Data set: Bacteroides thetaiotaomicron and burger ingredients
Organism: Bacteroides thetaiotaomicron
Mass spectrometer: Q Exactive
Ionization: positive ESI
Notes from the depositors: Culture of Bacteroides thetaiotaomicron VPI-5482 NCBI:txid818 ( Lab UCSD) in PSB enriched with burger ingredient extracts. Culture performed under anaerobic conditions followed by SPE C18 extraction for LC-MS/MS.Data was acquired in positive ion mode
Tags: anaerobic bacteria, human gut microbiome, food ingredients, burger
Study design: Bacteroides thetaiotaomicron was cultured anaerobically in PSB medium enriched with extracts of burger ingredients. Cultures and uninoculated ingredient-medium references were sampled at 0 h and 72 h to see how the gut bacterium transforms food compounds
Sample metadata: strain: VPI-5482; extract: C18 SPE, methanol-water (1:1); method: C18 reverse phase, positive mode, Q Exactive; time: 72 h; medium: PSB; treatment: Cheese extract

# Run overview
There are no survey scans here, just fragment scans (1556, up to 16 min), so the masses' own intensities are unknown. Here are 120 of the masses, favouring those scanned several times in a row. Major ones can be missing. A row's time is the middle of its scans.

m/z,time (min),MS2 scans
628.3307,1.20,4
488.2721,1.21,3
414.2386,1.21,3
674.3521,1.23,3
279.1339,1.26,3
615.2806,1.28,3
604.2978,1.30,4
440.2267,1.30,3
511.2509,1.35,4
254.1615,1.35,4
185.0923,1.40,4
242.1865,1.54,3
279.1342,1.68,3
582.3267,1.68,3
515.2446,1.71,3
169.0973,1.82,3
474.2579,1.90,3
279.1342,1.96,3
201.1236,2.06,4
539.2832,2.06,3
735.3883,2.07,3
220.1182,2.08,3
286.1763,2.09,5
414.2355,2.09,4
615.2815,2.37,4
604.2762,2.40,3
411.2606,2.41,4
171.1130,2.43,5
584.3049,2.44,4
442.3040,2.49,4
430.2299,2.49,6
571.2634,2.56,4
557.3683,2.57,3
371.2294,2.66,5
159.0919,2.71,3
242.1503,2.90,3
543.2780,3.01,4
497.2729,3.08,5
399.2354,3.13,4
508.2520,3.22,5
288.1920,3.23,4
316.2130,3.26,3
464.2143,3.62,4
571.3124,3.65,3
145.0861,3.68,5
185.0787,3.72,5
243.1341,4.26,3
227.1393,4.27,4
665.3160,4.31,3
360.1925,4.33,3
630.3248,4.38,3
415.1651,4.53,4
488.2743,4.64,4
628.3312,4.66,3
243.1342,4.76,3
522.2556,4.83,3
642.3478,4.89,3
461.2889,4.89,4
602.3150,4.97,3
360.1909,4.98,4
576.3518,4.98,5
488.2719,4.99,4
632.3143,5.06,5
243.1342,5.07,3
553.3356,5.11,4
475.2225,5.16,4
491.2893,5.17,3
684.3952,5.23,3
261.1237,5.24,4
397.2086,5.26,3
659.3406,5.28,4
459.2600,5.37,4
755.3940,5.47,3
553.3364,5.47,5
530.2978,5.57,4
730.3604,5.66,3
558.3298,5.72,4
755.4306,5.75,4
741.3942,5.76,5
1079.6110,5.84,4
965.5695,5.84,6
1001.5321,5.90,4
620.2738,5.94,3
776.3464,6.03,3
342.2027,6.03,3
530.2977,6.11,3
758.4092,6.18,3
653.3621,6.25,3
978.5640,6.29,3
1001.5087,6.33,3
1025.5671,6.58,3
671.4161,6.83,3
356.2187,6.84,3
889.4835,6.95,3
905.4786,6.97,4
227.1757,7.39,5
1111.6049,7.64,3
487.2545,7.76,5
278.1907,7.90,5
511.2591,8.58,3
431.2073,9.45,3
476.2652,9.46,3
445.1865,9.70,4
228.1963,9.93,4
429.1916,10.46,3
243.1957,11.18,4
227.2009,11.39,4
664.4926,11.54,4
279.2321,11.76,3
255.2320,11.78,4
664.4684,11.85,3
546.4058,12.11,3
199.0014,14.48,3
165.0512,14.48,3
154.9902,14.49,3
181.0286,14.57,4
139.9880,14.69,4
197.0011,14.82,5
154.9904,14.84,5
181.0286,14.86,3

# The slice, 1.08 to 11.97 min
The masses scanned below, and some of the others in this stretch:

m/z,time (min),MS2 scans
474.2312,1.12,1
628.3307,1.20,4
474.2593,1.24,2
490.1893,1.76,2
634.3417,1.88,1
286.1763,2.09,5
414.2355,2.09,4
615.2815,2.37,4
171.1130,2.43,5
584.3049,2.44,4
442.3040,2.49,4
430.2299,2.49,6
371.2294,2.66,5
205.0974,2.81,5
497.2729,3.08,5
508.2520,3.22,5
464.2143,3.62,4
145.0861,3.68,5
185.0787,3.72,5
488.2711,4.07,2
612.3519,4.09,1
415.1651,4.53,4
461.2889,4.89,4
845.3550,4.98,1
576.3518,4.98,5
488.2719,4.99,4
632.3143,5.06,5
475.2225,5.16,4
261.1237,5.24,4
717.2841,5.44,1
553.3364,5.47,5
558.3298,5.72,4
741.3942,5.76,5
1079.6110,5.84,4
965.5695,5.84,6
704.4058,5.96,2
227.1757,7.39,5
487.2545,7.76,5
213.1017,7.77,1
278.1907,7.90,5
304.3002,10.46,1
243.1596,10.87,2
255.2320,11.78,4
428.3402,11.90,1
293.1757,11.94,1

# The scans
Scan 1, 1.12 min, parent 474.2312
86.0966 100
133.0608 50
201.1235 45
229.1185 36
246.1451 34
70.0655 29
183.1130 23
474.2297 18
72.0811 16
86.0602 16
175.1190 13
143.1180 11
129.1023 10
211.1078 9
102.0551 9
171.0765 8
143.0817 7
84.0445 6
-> Best ion formula, uncertain: C18H32N7O8+.
Peak formulas, by exact mass: m/z 474.2297 precursor; m/z 246.1451 C10H20N3O4+; m/z 229.1185 C10H17N2O4+; m/z 211.1078 C10H15N2O3+; m/z 201.1235 C9H17N2O3+; m/z 183.1130 C9H15N2O2+; m/z 175.1190 C6H15N4O2+; m/z 171.0765 C7H11N2O3+; m/z 143.1180 C7H15N2O+; m/z 143.0817 C6H11N2O2+; m/z 133.0608 C4H9N2O3+; m/z 129.1023 C6H13N2O+; m/z 102.0551 C4H8NO2+; m/z 86.0966 C5H12N+; m/z 86.0602 C4H8NO+; m/z 84.0445 C4H6NO+; m/z 72.0811 C4H10N+; m/z 70.0655 C4H8N+
Chance of each structure for C18H31N7O8 [M+H]+: 0.08 N=C(N)NCCCC(NC(=O)C(CCC(=O)O)NC(=O)C1CC(O)CN1C(=O)CN)C(=O)O (in silico); 0.06 NC(N)=NCCCC(NC(=O)C(CCC(=O)O)NC(=O)CNC(=O)C1CC(O)CN1)C(=O)O; 0.86 not listed

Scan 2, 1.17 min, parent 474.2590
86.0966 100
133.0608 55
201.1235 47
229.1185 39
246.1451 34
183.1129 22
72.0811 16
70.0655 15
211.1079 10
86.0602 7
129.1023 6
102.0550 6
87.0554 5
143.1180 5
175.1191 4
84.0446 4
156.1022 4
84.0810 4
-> Fragments with one fitting formula: 143.1180 C7H15N2O+, 129.1023 C6H13N2O+, 102.0550 C4H8NO2+, 87.0554 C3H7N2O+, 86.0966 C5H12N+, 86.0602 C4H8NO+, 72.0811 C4H10N+, 70.0655 C4H8N+. Often a marker: 86.0966 (leucine or isoleucine immonium), 70.0655 (proline immonium); isomers are possible. No confident formula. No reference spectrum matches.

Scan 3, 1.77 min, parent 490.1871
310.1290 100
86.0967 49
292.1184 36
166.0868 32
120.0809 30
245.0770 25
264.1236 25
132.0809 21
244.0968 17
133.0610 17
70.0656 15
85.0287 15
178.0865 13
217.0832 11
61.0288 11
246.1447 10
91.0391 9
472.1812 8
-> Fragments with one fitting formula: 166.0868 C9H12NO2+, 132.0809 C9H10N+, 120.0809 C8H10N+, 91.0391 C3H7O3+, 86.0967 C5H12N+, 85.0287 C4H5O2+, 70.0656 C4H8N+, 61.0288 C2H5O2+. Often a marker: 120.0809 (phenylalanine immonium), 86.0967 (leucine or isoleucine immonium), 70.0656 (proline immonium); isomers are possible. No confident formula. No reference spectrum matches.

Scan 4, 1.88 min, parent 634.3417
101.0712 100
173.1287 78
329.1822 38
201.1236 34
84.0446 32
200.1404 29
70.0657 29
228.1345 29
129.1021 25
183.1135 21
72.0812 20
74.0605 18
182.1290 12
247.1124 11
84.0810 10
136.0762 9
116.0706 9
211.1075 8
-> Fragments with one fitting formula: 173.1287 C8H17N2O2+, 136.0762 C8H10NO+, 129.1021 C6H13N2O+, 116.0706 C5H10NO2+, 101.0712 C4H9N2O+, 84.0810 C5H10N+, 84.0446 C4H6NO+, 74.0605 C3H8NO+, 72.0812 C4H10N+, 70.0657 C4H8N+. Often a marker: 84.0446 (glutamate or glutamine fragment), 70.0657 (proline immonium); isomers are possible. No confident formula. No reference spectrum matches.

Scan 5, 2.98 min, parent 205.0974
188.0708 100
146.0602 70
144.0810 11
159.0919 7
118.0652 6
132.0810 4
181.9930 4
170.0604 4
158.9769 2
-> [M+H]+, C11H12N2O2, NC(Cc1c[nH]c2ccccc12)C(=O)O, Tryptophan [level 2] The isomer O=C(O)CNCc1c[nH]c2ccccc12 fits about as well. Class: Indoles and derivatives.
Peak formulas, by exact mass: m/z 188.0708 C11H10NO2+ (NH3 lost); m/z 170.0604 C11H8NO+ (H2O + NH3 lost); m/z 159.0919 C10H11N2+ (CH2O2 lost); m/z 146.0602 C9H8NO+ (C2H5NO lost); m/z 144.0810 C10H10N+ (CH3NO2 lost); m/z 132.0810 C9H10N+ (C2H3NO2 lost); m/z 118.0652 C8H8N+ (C3H5NO2 lost)

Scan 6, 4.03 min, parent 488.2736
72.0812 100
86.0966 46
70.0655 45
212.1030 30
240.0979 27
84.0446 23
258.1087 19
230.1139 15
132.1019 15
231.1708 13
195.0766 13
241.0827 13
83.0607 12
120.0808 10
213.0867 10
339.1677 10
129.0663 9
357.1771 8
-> Best ion formula, uncertain: C21H38N5O8+. A better scan would help confirm this.
Peak formulas, by exact mass: m/z 357.1771 C15H25N4O6+; m/z 258.1087 C10H16N3O5+; m/z 241.0827 C10H13N2O5+; m/z 240.0979 C10H14N3O4+; m/z 231.1708 C11H23N2O3+; m/z 230.1139 C9H16N3O4+; m/z 213.0867 C9H13N2O4+; m/z 212.1030 C9H14N3O3+; m/z 195.0766 C9H11N2O3+; m/z 132.1019 C6H14NO2+; m/z 129.0663 C5H9N2O2+; m/z 120.0808 C8H10N+; m/z 86.0966 C5H12N+; m/z 84.0446 C4H6NO+; m/z 83.0607 C4H7N2+; m/z 72.0812 C4H10N+; m/z 70.0655 C4H8N+

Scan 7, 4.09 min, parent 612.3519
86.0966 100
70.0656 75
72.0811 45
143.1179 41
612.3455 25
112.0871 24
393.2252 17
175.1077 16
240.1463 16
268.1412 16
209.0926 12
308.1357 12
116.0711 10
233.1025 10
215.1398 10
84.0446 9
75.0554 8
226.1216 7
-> Fragments with one fitting formula: 143.1179 C7H15N2O+, 116.0711 C5H10NO2+, 112.0871 C5H10N3+, 86.0966 C5H12N+, 84.0446 C4H6NO+, 75.0554 C2H7N2O+, 72.0811 C4H10N+, 70.0656 C4H8N+. Often a marker: 86.0966 (leucine or isoleucine immonium), 70.0656 (proline immonium); isomers are possible. No confident formula. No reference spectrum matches.

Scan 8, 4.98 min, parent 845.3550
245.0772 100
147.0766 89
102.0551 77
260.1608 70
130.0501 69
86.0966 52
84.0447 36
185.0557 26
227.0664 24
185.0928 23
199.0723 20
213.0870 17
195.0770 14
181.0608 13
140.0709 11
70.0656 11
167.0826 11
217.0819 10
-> Fragments with one fitting formula: 147.0766 C5H11N2O3+, 140.0709 C7H10NO2+, 130.0501 C5H8NO3+, 102.0551 C4H8NO2+, 86.0966 C5H12N+, 84.0447 C4H6NO+, 70.0656 C4H8N+. Often a marker: 86.0966 (leucine or isoleucine immonium), 84.0447 (glutamate or glutamine fragment); isomers are possible. No confident formula. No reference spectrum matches.

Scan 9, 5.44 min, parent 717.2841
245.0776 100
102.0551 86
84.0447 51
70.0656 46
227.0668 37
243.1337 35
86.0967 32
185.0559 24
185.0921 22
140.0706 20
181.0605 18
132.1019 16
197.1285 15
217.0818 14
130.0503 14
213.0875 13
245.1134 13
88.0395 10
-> Fragments with one fitting formula: 140.0706 C7H10NO2+, 132.1019 C6H14NO2+, 130.0503 C5H8NO3+, 102.0551 C4H8NO2+, 88.0395 C3H6NO2+, 86.0967 C5H12N+, 84.0447 C4H6NO+, 70.0656 C4H8N+. Often a marker: 86.0967 (leucine or isoleucine immonium), 84.0447 (glutamate or glutamine fragment), 70.0656 (proline immonium); isomers are possible. Tentative formulas, best first: C30H45N4O16+ 0.15. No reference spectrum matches.

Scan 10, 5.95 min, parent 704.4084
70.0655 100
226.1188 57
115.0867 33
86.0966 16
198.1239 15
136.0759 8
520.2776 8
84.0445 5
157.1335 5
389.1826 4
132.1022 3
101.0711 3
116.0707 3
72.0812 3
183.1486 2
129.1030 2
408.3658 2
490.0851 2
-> Fragments with one fitting formula: 136.0759 C8H10NO+, 115.0867 C5H11N2O+, 86.0966 C5H12N+, 70.0655 C4H8N+. Often a marker: 86.0966 (leucine or isoleucine immonium), 70.0655 (proline immonium); isomers are possible. No confident formula. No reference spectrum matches.

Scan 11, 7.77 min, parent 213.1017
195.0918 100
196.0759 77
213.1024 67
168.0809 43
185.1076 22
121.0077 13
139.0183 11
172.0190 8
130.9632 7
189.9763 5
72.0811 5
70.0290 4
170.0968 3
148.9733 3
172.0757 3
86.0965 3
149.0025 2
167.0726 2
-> Ion C13H13N2O+, likely [M+H]+ of C13H12N2O; structure open.
Peak formulas, by exact mass: m/z 213.1024 precursor; m/z 196.0759 C13H10NO+ (NH3 lost); m/z 195.0918 C13H11N2+ (H2O lost); m/z 185.1076 C12H13N2+ (CO lost); m/z 168.0809 C12H10N+ (CH3NO lost); m/z 70.0290 C3H4NO+
Chance of each structure for C13H12N2O [M+H]+: 0.06 2-(1H-indol-3-yl)-2,3-dihydro-1H-pyridin-4-one, O=C1C=CNC(c2c[nH]c3ccccc23)C1; 0.04 1-(4,9-dihydro-3H-pyrido[3,4-b]indol-1-yl)ethanone, CC(=O)C1=NCCc2c1[nH]c1ccccc21; 0.90 not listed

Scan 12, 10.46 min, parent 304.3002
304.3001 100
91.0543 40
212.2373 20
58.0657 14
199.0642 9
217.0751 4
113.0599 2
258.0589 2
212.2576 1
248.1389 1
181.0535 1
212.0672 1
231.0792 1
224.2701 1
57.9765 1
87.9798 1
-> Tentatively Benzododecinium, CCCCCCCCCCCC[N+](C)(C)Cc1ccccc1 or a related isomer (C21H38N, [M]+). The call may need more than this one scan.
Peak formulas, by exact mass: m/z 304.3001 precursor; m/z 212.2373 C14H30N+ (C7H8 lost); m/z 91.0543 C7H7+; m/z 58.0657 C3H8N+

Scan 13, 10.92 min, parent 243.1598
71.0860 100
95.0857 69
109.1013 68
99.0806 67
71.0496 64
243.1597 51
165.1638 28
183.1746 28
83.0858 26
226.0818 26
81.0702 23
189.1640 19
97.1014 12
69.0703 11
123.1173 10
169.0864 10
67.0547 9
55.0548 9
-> Ion C13H23O4+, likely [M+H]+ of C13H22O4; structure open. A better scan would help confirm this.
Peak formulas, by exact mass: m/z 243.1597 precursor; m/z 169.0864 C9H13O3+ (C4H10O lost); m/z 165.1638 C12H21+ (CH2O4 lost); m/z 123.1173 C9H15+; m/z 109.1013 C8H13+; m/z 99.0806 C6H11O+; m/z 97.1014 C7H13+; m/z 95.0857 C7H11+; m/z 83.0858 C6H11+; m/z 81.0702 C6H9+; m/z 71.0860 C5H11+; m/z 71.0496 C4H7O+; m/z 69.0703 C5H9+; m/z 67.0547 C5H7+; m/z 55.0548 C4H7+

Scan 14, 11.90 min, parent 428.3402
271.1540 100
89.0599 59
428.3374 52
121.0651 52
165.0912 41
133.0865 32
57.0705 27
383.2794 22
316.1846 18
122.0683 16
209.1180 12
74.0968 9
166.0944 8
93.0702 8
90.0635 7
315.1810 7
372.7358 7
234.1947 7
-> Fragments with one fitting formula: 133.0865 C6H13O3+, 121.0651 C8H9O+, 93.0702 C7H9+, 89.0599 C4H9O2+, 74.0968 C4H12N+. Often a marker: 133.0865 (polyethylene glycol unit), 89.0599 (polyethylene glycol unit); isomers are possible. No confident formula. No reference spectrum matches.

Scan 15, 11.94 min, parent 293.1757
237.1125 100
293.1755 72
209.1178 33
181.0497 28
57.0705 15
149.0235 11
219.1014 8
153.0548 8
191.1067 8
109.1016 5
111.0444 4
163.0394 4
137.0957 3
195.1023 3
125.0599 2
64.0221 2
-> Ion C17H25O4+, likely [M+H]+ of C17H24O4; structure open.
Peak formulas, by exact mass: m/z 293.1755 precursor; m/z 237.1125 C13H17O4+ (C4H8 lost); m/z 219.1014 C13H15O3+ (C4H10O lost); m/z 209.1178 C12H17O3+ (C5H8O lost); m/z 191.1067 C12H15O2+; m/z 181.0497 C9H9O4+; m/z 153.0548 C8H9O3+; m/z 149.0235 C8H5O3+; m/z 111.0444 C6H7O2+; m/z 109.1016 C8H13+; m/z 57.0705 C4H9+

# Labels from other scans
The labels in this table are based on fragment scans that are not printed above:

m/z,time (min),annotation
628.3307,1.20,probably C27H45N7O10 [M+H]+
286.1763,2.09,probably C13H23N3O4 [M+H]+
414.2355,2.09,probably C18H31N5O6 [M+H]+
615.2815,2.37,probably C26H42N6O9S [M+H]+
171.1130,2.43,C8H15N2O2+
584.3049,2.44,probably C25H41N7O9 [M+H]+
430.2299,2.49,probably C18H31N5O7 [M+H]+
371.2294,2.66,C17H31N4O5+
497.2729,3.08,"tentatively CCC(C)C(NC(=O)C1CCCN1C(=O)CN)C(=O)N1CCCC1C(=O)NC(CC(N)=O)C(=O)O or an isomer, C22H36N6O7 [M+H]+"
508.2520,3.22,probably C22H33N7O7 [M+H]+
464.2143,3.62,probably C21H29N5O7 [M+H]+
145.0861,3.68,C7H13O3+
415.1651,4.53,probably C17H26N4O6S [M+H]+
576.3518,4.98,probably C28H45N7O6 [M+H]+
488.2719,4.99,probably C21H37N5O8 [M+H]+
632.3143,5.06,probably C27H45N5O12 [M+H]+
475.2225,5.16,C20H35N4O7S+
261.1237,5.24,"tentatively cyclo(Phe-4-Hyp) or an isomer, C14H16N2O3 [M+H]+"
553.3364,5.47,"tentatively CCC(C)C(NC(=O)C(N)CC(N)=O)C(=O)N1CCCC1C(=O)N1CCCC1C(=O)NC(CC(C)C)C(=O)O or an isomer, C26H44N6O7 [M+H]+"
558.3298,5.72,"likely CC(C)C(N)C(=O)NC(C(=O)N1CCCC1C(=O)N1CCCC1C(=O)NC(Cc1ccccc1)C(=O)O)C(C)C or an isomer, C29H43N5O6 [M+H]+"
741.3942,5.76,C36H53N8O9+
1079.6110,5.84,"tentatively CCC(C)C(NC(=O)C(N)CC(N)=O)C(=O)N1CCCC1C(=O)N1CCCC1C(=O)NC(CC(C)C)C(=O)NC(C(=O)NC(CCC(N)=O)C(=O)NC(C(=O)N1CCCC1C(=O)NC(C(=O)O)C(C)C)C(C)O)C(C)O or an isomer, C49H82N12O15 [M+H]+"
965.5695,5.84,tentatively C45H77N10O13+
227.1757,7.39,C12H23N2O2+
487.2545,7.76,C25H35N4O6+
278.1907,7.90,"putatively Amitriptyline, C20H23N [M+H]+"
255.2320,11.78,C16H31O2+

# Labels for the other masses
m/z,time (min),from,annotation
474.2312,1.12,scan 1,tentatively C18H32N7O8+
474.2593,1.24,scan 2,unknown
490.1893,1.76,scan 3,unknown
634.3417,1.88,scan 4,unknown
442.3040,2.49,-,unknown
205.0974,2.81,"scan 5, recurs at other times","putatively Tryptophan or an isomer, C11H12N2O2 [M+H]+ (perhaps background, or a peak's tail)"
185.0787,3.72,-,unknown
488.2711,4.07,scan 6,tentatively C21H38N5O8+
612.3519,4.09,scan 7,unknown
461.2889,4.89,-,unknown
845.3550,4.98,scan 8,unknown
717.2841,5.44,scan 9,unknown
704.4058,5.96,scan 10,unknown
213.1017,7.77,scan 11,probably C13H12N2O [M+H]+
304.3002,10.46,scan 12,"tentatively Benzododecinium or an isomer, C21H38N [M]+, usually a lab contaminant"
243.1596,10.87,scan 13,probably C13H22O4 [M+H]+
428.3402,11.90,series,"likely an ethoxylated polymer, in a series 44.026 Da apart in neutral mass"
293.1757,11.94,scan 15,probably C17H24O4 [M+H]+